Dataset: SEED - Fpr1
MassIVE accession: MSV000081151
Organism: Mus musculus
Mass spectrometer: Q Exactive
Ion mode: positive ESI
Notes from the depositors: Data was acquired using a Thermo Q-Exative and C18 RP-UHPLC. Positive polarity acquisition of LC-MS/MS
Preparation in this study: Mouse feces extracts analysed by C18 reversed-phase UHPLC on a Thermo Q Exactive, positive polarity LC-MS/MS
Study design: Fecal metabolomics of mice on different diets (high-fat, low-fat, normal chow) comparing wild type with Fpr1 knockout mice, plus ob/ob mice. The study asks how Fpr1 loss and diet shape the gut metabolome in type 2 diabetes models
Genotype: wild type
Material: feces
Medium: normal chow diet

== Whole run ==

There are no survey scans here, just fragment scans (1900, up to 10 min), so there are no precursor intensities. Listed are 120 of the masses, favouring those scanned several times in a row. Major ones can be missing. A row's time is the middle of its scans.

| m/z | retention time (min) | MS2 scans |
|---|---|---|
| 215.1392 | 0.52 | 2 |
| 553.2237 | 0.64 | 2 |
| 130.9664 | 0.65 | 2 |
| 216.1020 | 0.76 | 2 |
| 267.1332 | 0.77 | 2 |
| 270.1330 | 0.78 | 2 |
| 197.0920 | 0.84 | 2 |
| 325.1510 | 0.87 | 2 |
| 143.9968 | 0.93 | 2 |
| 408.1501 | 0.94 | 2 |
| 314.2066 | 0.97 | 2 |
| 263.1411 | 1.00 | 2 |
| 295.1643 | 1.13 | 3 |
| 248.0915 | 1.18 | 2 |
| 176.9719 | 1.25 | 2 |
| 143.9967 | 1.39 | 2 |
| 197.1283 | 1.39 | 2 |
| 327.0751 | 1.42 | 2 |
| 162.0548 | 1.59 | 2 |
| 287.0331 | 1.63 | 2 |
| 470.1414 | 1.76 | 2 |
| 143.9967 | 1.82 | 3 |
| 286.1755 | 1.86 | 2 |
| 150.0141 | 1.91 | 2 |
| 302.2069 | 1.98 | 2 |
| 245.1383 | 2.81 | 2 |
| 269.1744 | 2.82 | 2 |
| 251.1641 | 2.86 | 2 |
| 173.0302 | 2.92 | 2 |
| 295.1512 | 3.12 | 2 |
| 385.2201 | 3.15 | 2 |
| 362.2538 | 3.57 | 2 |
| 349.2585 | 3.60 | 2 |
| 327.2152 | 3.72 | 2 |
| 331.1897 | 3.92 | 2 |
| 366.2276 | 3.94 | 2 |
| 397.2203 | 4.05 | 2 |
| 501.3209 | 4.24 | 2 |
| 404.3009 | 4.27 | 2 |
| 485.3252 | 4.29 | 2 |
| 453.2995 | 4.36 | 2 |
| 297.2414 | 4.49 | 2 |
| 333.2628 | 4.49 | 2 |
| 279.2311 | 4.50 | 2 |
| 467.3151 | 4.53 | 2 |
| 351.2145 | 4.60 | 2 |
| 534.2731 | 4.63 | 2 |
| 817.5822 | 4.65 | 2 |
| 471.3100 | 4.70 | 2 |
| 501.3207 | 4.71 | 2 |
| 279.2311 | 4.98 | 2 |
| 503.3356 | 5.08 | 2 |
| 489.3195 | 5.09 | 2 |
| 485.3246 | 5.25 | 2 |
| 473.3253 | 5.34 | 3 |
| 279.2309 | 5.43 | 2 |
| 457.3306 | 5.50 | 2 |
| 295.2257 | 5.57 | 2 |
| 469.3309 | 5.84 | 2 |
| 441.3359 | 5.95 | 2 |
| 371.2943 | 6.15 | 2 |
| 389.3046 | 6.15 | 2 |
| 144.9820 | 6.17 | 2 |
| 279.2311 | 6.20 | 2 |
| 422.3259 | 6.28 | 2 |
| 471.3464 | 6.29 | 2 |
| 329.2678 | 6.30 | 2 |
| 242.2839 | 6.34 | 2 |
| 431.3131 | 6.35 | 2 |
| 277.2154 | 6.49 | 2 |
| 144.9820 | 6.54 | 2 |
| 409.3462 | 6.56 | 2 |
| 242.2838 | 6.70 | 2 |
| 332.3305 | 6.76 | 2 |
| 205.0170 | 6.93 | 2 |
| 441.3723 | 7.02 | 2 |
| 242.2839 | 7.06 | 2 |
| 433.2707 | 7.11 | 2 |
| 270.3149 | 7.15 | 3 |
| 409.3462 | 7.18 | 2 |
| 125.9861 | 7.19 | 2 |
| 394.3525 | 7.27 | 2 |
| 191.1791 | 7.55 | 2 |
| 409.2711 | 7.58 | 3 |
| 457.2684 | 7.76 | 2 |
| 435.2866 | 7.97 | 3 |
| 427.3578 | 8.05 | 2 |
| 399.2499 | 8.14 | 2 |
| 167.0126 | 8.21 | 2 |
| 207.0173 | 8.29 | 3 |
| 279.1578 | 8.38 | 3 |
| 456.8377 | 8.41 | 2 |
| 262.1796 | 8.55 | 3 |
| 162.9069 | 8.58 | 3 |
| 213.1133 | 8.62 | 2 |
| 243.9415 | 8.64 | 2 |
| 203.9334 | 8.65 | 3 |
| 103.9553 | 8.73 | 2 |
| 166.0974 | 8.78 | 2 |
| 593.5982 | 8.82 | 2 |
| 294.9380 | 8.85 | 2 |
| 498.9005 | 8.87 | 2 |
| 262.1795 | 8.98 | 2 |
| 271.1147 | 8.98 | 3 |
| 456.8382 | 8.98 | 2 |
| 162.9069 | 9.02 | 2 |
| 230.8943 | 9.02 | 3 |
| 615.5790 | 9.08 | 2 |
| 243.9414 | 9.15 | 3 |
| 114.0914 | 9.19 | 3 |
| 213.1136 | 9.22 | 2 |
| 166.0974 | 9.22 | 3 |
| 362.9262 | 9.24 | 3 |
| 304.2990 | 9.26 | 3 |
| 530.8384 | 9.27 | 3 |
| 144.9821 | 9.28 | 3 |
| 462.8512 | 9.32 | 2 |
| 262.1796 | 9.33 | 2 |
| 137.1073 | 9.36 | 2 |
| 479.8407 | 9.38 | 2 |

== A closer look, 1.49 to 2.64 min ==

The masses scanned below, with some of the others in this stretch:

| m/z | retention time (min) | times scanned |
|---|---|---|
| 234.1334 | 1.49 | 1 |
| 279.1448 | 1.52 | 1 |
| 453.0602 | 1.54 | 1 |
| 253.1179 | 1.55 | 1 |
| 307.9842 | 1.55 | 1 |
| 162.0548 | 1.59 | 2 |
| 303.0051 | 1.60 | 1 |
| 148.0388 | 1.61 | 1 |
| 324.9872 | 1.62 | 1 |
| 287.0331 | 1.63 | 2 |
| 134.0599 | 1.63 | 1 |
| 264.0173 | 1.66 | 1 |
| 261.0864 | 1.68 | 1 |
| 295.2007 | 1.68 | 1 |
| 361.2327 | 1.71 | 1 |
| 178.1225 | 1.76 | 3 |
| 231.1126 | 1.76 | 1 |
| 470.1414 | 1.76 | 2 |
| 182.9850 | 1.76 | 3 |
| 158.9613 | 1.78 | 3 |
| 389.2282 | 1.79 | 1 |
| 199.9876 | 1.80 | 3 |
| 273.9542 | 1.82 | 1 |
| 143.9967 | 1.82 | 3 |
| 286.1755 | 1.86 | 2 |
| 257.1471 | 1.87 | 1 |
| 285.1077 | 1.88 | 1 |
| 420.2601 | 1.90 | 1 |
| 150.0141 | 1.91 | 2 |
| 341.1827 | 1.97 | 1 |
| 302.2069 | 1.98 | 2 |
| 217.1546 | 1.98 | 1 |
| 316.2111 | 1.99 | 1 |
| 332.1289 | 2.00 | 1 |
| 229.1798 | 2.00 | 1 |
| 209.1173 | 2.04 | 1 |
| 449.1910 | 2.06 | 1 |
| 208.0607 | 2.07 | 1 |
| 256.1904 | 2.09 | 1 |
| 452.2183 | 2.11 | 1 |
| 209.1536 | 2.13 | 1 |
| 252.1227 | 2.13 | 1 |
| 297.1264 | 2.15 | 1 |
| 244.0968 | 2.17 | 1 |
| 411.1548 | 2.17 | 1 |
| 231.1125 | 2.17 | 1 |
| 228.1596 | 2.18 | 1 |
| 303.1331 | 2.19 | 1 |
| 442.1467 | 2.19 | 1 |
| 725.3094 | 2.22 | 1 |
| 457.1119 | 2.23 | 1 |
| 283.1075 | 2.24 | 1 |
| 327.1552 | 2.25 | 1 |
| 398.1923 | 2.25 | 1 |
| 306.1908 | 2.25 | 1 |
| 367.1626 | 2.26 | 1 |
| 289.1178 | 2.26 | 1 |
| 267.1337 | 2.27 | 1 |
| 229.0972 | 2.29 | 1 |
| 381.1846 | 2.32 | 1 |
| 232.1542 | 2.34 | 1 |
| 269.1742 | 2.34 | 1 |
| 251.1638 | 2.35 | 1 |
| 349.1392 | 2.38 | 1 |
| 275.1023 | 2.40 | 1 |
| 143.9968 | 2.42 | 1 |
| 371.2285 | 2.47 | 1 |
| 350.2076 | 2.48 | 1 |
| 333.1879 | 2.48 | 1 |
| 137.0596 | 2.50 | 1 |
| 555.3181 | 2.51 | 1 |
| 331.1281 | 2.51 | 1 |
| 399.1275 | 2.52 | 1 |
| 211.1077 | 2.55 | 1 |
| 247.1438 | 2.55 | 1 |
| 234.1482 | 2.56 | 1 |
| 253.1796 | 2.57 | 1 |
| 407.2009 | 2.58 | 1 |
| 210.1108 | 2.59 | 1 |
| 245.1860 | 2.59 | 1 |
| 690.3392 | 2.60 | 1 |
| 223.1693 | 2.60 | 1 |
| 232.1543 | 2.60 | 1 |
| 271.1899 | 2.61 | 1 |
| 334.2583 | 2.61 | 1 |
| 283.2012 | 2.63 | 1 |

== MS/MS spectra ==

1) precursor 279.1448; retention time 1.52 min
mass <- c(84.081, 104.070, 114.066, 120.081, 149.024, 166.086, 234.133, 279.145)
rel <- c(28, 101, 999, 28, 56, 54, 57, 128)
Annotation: Tentatively CN(CC(=O)NC(Cc1ccccc1)C(=O)O)C(=N)N or a related isomer (C13H18N4O3, [M+H]+). (p = 0.70).
Peaks:
104.070 = C4H10NO2+
114.066 = C4H8N3O+
149.024 = C8H5O3+
166.086 = C9H12NO2+
279.145 = precursor

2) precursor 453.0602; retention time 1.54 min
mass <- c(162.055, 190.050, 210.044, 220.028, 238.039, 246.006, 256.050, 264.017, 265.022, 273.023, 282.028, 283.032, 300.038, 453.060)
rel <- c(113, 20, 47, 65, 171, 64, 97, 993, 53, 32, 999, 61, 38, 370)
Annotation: Ranked ion formulas (unconfirmed): C18H17N2O10S+ 0.47.

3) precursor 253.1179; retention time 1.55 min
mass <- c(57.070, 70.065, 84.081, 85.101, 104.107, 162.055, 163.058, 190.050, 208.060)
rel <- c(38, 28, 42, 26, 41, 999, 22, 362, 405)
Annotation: C12H17N2O4+; most likely C12H13NO4 as [M+NH4]+. No structure assigned. (p = 0.85).
Peaks:
84.081 = C5H10N+
162.055 = C9H8NO2+
190.050 = C10H8NO3+
208.060 = C10H10NO4+

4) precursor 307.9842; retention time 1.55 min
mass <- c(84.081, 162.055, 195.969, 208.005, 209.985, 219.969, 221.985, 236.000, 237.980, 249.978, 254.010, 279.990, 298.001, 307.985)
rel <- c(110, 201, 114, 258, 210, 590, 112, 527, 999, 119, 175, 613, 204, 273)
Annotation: Likely iron adduct ion: FeC11H10NO6+. (p = 0.86)

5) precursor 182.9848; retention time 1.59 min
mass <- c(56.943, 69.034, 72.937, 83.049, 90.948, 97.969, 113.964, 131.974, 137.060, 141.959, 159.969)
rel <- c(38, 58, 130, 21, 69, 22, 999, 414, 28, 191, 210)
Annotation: Likely inorganic or metal-containing ion. (p = 0.80)

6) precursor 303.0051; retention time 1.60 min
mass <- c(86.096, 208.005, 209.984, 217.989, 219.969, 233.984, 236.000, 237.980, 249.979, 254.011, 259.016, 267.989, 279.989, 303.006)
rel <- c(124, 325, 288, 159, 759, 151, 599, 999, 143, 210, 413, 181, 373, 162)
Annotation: Likely iron adduct ion: FeC12H11N2O4+. (p = 0.75)

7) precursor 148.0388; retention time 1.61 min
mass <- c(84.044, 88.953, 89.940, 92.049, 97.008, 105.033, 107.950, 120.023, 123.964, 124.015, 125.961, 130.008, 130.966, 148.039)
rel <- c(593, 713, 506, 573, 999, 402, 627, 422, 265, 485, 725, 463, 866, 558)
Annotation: Tentative composition C8H6NO2+. Much of the strong signal is not assigned to this ion.

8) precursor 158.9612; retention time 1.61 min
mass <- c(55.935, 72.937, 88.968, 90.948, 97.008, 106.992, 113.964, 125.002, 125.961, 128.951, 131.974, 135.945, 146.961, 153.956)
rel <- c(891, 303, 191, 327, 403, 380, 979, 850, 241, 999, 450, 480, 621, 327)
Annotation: Likely inorganic or metal-containing ion. (p = 0.80)

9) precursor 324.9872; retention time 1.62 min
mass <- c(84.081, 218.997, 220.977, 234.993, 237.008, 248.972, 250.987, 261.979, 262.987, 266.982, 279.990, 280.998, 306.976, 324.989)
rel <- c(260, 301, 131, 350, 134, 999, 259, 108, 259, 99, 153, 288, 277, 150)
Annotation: Neutral losses: H2O to 306.976, CO2 to 280.998, C2H2O3 to 250.987. By mass alone: 84.081 C5H10N+.

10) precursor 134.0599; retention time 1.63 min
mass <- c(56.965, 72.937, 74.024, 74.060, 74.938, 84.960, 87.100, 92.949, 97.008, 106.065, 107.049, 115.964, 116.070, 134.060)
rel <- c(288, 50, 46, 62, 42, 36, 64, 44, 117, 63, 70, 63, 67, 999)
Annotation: Tentative composition C8H8NO+.

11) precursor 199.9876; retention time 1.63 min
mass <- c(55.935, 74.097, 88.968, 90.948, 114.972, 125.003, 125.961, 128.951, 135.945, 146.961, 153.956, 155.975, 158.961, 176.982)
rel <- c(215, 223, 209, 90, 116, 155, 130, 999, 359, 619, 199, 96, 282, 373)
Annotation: Likely inorganic or metal-containing ion. (p = 0.80)

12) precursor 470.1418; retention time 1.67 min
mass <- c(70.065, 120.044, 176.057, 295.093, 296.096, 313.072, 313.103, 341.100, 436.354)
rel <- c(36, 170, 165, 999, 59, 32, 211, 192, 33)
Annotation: C20H20N7O7+; most likely C20H19N7O7 as [M+H]+. No structure assigned. (p = 0.98). Class: Carboxylic acids and derivatives.
Peaks:
120.044 = C7H6NO+
176.057 = C7H6N5O+
341.100 = C15H13N6O4+
Chance of each structure for C20H19N7O7 [M+H]+:
N=c1nc(O)c2nc(CN(C=O)c3ccc(C(=O)NC(CCC(=O)O)C(=O)O)cc3)cnc2[nH]1: 45%
something else: 55%

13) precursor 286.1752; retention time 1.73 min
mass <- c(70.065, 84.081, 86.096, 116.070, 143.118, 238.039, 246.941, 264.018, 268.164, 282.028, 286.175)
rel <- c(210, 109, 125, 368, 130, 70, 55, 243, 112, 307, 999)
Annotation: C13H24N3O4+; most likely C13H23N3O4 as [M+H]+. No structure assigned. (p = 0.96).
Peaks:
70.065 = C4H8N+
84.081 = C5H10N+
86.096 = C5H12N+
116.070 = C5H10NO2+
143.118 = C7H15N2O+
268.164 = C13H22N3O3+
286.175 = precursor
Chance of each structure for C13H23N3O4 [M+H]+:
CC(C)CC(N)C(=O)NCC(=O)N1CCCC1C(=O)O: 6%
Ile-Gly-Pro, CCC(C)C(N)C(=O)NCC(=O)N1CCCC1C(=O)O: 4%
something else: 90%

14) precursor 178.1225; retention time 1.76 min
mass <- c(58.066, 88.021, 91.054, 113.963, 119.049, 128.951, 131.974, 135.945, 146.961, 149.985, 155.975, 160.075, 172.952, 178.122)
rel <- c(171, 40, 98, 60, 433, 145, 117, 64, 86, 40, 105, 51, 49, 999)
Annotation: Ion formula C11H16NO+; adduct and structure open. (p = 0.99).
Peaks:
58.066 = C3H8N+
91.054 = C7H7+
119.049 = C8H7O+
178.122 = precursor

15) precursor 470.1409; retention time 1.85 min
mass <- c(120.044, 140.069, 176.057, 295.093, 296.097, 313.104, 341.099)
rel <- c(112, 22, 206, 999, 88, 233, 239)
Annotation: C20H20N7O7+; most likely C20H19N7O7 as [M+H]+. No structure assigned. (p = 0.98). Class: Carboxylic acids and derivatives.
Peaks:
120.044 = C7H6NO+
176.057 = C7H6N5O+
341.099 = C15H13N6O4+
Chance of each structure for C20H19N7O7 [M+H]+:
N=c1nc(O)c2nc(CN(C=O)c3ccc(C(=O)NC(CCC(=O)O)C(=O)O)cc3)cnc2[nH]1: 45%
something else: 55%

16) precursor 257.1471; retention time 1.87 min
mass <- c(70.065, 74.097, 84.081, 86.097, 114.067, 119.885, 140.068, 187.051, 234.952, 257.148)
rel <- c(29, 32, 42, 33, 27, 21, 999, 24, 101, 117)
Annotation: Ion formula C10H22N2NaO4+; adduct and structure open. (p = 0.97).
Peaks:
84.081 = C5H10N+
140.068 = C5H11NNaO2+
257.148 = precursor

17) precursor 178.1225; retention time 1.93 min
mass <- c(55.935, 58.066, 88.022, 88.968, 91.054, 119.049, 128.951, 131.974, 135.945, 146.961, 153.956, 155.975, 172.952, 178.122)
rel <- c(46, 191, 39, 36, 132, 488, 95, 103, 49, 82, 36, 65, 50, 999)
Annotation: Ion formula C11H16NO+; adduct and structure open. (p = 0.99).
Peaks:
58.066 = C3H8N+
91.054 = C7H7+
119.049 = C8H7O+
178.122 = precursor

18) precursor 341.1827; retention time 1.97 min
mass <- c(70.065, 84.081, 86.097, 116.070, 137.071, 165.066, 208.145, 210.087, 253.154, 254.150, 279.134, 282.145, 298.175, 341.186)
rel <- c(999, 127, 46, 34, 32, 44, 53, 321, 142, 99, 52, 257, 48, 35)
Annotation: Tentative composition C18H26N2NaO3+. This ion alone may not settle the call. (p = 0.58).
Peaks:
70.065 = C4H8N+
84.081 = C5H10N+
86.097 = C5H12N+
165.066 = C8H9N2O2+
253.154 = C13H21N2O3+
254.150 = C15H21NNaO+
282.145 = C16H21NNaO2+
341.186 = precursor

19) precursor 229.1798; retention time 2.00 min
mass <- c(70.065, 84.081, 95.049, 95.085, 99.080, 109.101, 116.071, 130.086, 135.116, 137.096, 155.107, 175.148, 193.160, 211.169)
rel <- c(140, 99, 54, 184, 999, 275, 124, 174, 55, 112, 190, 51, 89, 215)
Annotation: Formula only (level 4): ion C13H25O3+; adduct uncertain.
Peaks:
95.049 = C6H7O+
95.085 = C7H11+
99.080 = C6H11O+
109.101 = C8H13+
135.116 = C10H15+
155.107 = C9H15O2+
175.148 = C13H19+
193.160 = C13H21O+
211.169 = C13H23O2+

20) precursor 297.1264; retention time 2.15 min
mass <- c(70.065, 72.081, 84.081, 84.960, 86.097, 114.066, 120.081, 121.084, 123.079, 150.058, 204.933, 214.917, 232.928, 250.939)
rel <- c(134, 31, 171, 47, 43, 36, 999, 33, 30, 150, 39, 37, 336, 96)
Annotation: [M+H]+ of C14H20N2O3S: H-Phe-Met-OH, CSCCC(NC(=O)C(N)Cc1ccccc1)C(=O)O, or an isomer much like it. (p = 0.90). Class: Carboxylic acids and derivatives.
Peaks:
70.065 = C4H8N+
84.081 = C5H10N+
86.097 = C5H12N+
120.081 = C8H10N+
150.058 = C5H12NO2S+

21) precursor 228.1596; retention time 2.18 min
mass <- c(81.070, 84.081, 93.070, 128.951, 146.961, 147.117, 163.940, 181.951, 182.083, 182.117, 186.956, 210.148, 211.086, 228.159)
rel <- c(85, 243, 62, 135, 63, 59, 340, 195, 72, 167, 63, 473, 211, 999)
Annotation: Tentative composition C12H22NO3+. (p = 0.85).
Peaks:
81.070 = C6H9+
84.081 = C5H10N+
93.070 = C7H9+
147.117 = C11H15+
182.117 = C10H16NO2+
210.148 = C12H20NO2+
228.159 = precursor

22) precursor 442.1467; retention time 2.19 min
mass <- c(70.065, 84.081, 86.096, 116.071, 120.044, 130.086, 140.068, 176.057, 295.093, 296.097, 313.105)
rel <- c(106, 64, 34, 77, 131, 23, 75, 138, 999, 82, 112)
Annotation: folic acid, C19H19N7O6, [M+H]+, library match (level 2). SMILES Nc1nc(=O)c2nc(CNc3ccc(C(=O)NC(CCC(=O)O)C(=O)O)cc3)cnc2[nH]1 Isomers are not excluded. Compound class: Organic acids and derivatives / Carboxylic acids and derivatives.
Peaks:
120.044 = C7H6NO+
176.057 = C7H6N5O+
313.105 = C14H13N6O3+

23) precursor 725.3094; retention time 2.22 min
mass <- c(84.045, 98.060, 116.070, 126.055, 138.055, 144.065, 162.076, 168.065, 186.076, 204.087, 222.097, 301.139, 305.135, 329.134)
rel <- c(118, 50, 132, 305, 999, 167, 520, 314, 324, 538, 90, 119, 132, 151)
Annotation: C29H49N4O17+ fits the precursor's mass; [M+H]+ of C29H48N4O17. Structure not assigned.
Peaks:
84.045 = C4H6NO+
98.060 = C5H8NO+
116.070 = C5H10NO2+
126.055 = C6H8NO2+
138.055 = C7H8NO2+
144.065 = C6H10NO3+
162.076 = C6H12NO4+
168.065 = C8H10NO3+
186.076 = C8H12NO4+
204.087 = C8H14NO5+
222.097 = C8H16NO6+
301.139 = C13H21N2O6+
305.135 = C12H21N2O7+

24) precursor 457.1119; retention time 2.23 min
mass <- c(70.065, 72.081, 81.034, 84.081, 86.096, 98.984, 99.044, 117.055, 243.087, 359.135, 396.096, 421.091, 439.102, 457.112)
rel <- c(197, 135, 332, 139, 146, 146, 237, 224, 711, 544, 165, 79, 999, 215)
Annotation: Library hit: flavin mononucleotide; C17H21N4O9P; [M+H]+; Cc1cc2nc3c(=O)[nH]c(=O)nc-3n(CC(O)C(O)C(O)COP(=O)(O)O)c2cc1C. (Nucleosides, nucleotides, and analogues / Flavin nucleotides).
Peaks:
70.065 = C4H8N+
72.081 = C4H10N+
81.034 = C5H5O+
84.081 = C5H10N+
98.984 = H4O4P+
99.044 = C5H7O2+
117.055 = C5H9O3+
359.135 = C17H19N4O5+
396.096 = C16H19N3O7P+
421.091 = C17H18N4O7P+
439.102 = C17H20N4O8P+
457.112 = precursor

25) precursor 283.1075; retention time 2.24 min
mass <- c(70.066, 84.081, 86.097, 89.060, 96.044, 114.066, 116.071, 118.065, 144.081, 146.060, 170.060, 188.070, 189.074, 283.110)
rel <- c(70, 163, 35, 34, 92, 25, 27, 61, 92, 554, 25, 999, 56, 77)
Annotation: Ion formula C16H15N2O3+; adduct and structure open. (p = 0.94).
Peaks:
70.066 = C4H8N+
96.044 = C5H6NO+
118.065 = C8H8N+
144.081 = C10H10N+
146.060 = C9H8NO+
188.070 = C11H10NO2+
283.110 = precursor
Chance of each structure for C16H15N2O3 [M]+:
O=C(O)C(Cc1c[nH]c2ccccc12)[n+]1cccc(O)c1 (in silico): 23%
something else: 77%

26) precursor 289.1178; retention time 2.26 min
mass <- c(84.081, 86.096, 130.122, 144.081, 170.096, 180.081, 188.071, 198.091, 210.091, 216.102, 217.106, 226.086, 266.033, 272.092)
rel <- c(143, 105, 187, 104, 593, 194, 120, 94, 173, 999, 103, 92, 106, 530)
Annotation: Ion formula C15H17N2O4+; adduct and structure open. (p = 1.00). Class: Harmala alkaloids.
Peaks:
84.081 = C5H10N+
86.096 = C5H12N+
144.081 = C10H10N+
170.096 = C12H12N+
180.081 = C13H10N+
188.071 = C11H10NO2+
198.091 = C13H12NO+
210.091 = C14H12NO+
216.102 = C13H14NO2+
226.086 = C14H12NO2+
272.092 = C15H14NO4+

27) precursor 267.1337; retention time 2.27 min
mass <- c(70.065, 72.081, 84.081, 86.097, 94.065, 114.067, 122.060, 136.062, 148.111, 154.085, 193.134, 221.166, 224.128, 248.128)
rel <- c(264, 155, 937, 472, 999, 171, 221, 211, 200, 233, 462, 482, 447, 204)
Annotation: Tentative composition C13H19N2O4+. This ion alone may not settle the call. (p = 0.52).
Peaks:
70.065 = C4H8N+
72.081 = C4H10N+
84.081 = C5H10N+
86.097 = C5H12N+
94.065 = C6H8N+
122.060 = C7H8NO+
148.111 = C10H14N+
193.134 = C11H17N2O+
224.128 = C12H18NO3+

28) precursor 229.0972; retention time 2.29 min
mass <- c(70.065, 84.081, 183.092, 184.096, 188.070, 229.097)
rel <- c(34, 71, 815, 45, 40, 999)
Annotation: Tentative composition C13H13N2O2+. (p = 0.76).
Peaks:
70.065 = C4H8N+
183.092 = C12H11N2+
188.070 = C11H10NO2+
229.097 = precursor
Chance of each structure for C13H12N2O2 [M+H]+:
CC1=NC(C(=O)O)Cc2c1[nH]c1ccccc21: 32%
something else: 68%

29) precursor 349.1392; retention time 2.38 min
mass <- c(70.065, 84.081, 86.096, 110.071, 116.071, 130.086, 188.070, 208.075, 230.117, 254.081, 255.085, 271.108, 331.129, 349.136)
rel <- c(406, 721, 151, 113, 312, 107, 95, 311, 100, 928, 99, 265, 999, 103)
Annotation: Best formula C17H20N2O6 as [M+H]+; not identified further.
Peaks:
70.065 = C4H8N+
84.081 = C5H10N+
86.096 = C5H12N+
116.071 = C5H10NO2+
130.086 = C6H12NO2+
188.070 = C11H10NO2+
208.075 = C14H10NO+
230.117 = C14H16NO2+
254.081 = C15H12NO3+
271.108 = C15H15N2O3+
331.129 = C17H19N2O5+
349.136 = precursor

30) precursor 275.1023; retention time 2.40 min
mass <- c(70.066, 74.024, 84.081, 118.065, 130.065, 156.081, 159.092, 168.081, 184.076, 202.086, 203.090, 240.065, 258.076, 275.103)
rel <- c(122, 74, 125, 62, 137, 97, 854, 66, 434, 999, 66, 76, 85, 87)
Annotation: C14H15N2O4+ fits the precursor's mass; [M+H]+ of C14H14N2O4. Structure not assigned.
Peaks:
70.066 = C4H8N+
74.024 = C2H4NO2+
84.081 = C5H10N+
118.065 = C8H8N+
130.065 = C9H8N+
156.081 = C11H10N+
159.092 = C10H11N2+
168.081 = C12H10N+
184.076 = C12H10NO+
202.086 = C12H12NO2+
240.065 = C14H10NO3+
258.076 = C14H12NO4+
275.103 = precursor

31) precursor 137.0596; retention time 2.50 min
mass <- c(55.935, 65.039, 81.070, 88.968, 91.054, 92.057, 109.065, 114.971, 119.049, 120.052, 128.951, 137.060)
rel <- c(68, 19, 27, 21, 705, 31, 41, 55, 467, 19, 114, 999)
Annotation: [M+H]+ of Phenylacetic acid (C8H8O2); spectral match. O=C(O)Cc1ccccc1 Regioisomers cannot be ruled out by MS2. Belongs to Benzene and substituted derivatives.
Peaks:
65.039 = C5H5+
81.070 = C6H9+
91.054 = C7H7+ benzyl/tropylium
109.065 = C7H9O+
119.049 = C8H7O+
137.060 = precursor

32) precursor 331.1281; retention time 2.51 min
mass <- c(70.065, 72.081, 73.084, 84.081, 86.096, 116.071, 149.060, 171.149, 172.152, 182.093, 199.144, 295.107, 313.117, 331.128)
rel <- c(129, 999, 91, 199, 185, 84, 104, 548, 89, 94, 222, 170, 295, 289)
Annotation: Formula C17H18N2O5 ([M+H]+), rings plus double bonds: 10. No structure assigned.
Peaks:
70.065 = C4H8N+
72.081 = C4H10N+
84.081 = C5H10N+
86.096 = C5H12N+
116.071 = C5H10NO2+
149.060 = C9H9O2+
295.107 = C17H15N2O3+
313.117 = C17H17N2O4+
331.128 = precursor

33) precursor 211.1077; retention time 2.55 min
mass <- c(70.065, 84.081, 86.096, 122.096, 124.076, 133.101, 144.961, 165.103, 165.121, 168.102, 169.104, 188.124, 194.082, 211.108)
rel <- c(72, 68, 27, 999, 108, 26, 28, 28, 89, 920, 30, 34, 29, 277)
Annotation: Ion formula C10H15N2O3+; adduct and structure open. (p = 0.99).
Peaks:
70.065 = C4H8N+
84.081 = C5H10N+
122.096 = C8H12N+
124.076 = C7H10NO+
168.102 = C9H14NO2+
211.108 = precursor

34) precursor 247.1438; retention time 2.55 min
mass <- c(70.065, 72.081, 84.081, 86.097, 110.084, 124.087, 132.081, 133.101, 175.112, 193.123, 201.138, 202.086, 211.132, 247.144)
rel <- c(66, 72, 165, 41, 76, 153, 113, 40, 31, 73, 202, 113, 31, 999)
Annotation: Ion formula C14H19N2O2+; adduct and structure open. (p = 0.98).
Peaks:
70.065 = C4H8N+
72.081 = C4H10N+
84.081 = C5H10N+
86.097 = C5H12N+
132.081 = C9H10N+
133.101 = C10H13+
175.112 = C12H15O+
193.123 = C12H17O2+
201.138 = C13H17N2+
202.086 = C12H12NO2+
247.144 = precursor

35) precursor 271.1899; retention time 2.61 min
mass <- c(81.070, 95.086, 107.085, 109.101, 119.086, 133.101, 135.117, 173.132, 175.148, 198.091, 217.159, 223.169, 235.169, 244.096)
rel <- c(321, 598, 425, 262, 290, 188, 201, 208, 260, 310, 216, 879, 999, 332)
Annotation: C15H27O4+; most likely C15H26O4 as [M+H]+. No structure assigned. (p = 0.91).
Peaks:
81.070 = C6H9+
95.086 = C7H11+
107.085 = C8H11+
109.101 = C8H13+
119.086 = C9H11+
133.101 = C10H13+
135.117 = C10H15+
173.132 = C13H17+
175.148 = C13H19+
217.159 = C15H21O+
223.169 = C14H23O2+
235.169 = C15H23O2+
Chance of each structure for C15H26O4 [M+H]+:
CC1CCC2C(C)(C)CC(C)(CO)C2(O)C1C(=O)O: 5%
CC1(CO)C(O)CCC2(C)C1CCCC21OCCO1: 5%
something else: 90%

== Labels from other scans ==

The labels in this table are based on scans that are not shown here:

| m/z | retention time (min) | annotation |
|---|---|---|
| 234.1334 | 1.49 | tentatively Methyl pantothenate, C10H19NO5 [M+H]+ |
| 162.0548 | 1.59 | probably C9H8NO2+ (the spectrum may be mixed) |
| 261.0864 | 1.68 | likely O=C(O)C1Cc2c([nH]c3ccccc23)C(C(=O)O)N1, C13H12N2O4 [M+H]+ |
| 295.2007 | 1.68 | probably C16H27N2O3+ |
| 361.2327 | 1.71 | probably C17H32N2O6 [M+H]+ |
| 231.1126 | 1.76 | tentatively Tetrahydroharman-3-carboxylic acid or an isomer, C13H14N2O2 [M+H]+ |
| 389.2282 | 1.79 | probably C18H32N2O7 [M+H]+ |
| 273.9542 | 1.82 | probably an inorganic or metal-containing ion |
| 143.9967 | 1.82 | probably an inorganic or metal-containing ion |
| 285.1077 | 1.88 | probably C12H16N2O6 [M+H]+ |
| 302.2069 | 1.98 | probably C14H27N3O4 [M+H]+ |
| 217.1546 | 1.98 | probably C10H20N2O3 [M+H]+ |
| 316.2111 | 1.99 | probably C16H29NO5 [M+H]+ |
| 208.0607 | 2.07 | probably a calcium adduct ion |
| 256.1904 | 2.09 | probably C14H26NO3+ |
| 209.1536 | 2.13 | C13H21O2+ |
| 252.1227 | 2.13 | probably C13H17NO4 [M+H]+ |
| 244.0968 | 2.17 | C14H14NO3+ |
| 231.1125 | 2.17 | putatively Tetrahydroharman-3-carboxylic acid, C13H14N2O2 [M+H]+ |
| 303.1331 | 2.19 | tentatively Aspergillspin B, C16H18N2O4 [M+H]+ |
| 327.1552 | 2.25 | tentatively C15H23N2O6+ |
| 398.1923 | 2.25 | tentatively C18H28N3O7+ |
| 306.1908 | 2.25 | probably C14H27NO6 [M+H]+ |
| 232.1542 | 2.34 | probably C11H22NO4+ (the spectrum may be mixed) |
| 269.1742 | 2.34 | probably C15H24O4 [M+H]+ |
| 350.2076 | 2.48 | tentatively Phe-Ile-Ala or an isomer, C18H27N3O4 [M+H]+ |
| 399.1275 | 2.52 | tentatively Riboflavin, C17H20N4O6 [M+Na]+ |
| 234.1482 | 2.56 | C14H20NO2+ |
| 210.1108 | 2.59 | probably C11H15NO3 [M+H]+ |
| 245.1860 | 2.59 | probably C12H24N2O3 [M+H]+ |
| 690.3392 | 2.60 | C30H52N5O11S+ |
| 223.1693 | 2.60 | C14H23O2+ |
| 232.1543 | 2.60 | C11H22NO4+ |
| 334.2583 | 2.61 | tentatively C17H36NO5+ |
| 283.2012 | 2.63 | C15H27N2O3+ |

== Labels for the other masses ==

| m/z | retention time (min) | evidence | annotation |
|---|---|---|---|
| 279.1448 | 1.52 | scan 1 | tentatively CN(CC(=O)NC(Cc1ccccc1)C(=O)O)C(=N)N or an isomer, C13H18N4O3 [M+H]+ |
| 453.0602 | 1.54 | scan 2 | unassigned |
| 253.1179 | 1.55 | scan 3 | probably C12H13NO4 [M+NH4]+ |
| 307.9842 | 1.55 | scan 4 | probably an iron adduct ion |
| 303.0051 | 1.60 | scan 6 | probably an iron adduct ion |
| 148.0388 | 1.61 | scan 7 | tentatively C8H6NO2+ (the spectrum may be mixed) |
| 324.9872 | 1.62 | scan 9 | unassigned |
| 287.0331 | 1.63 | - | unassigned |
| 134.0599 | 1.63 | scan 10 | tentatively C8H8NO+ |
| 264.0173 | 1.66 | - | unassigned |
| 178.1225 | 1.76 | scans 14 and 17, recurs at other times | C11H16NO+ (perhaps background, or a peak's tail) |
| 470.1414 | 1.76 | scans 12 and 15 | probably C20H19N7O7 [M+H]+ |
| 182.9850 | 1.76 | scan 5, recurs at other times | probably an inorganic or metal-containing ion (perhaps background, or a peak's tail) |
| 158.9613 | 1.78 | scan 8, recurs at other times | probably an inorganic or metal-containing ion (perhaps background, or a peak's tail) |
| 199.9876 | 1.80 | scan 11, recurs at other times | probably an inorganic or metal-containing ion (perhaps background, or a peak's tail) |
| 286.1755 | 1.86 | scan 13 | probably C13H23N3O4 [M+H]+ |
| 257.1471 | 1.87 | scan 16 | C10H22N2NaO4+ |
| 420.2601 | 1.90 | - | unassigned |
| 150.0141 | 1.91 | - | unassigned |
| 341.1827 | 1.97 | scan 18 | tentatively C18H26N2NaO3+ |
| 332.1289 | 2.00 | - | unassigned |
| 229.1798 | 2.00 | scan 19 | C13H25O3+ |
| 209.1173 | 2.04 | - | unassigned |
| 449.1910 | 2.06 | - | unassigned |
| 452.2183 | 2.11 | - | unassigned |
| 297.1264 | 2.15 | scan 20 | H-Phe-Met-OH or an isomer, C14H20N2O3S [M+H]+ |
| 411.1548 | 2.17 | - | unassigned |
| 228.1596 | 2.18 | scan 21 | tentatively C12H22NO3+ |
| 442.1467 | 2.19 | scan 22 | putatively folic acid, C19H19N7O6 [M+H]+ |
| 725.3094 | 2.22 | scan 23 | probably C29H48N4O17 [M+H]+ |
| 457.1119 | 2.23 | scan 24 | putatively flavin mononucleotide, C17H21N4O9P [M+H]+ |
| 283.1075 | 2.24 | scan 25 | C16H15N2O3+ |
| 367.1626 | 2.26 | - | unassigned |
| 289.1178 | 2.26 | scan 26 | C15H17N2O4+ |
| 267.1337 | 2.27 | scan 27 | tentatively C13H19N2O4+ |
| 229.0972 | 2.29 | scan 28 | tentatively C13H13N2O2+ |
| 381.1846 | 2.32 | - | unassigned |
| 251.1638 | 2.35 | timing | probably [M+H-H2O]+ of the molecule that gives 269.1742 (C15H24O4) |
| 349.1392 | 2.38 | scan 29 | probably C17H20N2O6 [M+H]+ |
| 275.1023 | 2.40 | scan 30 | probably C14H14N2O4 [M+H]+ |
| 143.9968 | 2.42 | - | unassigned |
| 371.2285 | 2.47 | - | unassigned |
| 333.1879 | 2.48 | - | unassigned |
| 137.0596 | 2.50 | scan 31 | putatively Phenylacetic acid, C8H8O2 [M+H]+ |
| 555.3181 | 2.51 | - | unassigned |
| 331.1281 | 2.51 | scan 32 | probably C17H18N2O5 [M+H]+ |
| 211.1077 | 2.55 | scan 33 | C10H15N2O3+ |
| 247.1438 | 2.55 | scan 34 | C14H19N2O2+ |
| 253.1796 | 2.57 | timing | probably [M+H-H2O]+ of the molecule that gives 271.1899 (C15H26O4) |
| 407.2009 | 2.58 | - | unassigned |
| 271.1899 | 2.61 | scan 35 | probably C15H26O4 [M+H]+ |

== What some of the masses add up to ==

- At 2.34 min, 2 masses probably come from one molecule, C15H24O4: 269.1742 [M+H]+ and 251.1638 [M+H-H2O]+.
- At 2.61 min, 2 masses probably come from one molecule, C15H26O4: 271.1899 [M+H]+ and 253.1796 [M+H-H2O]+.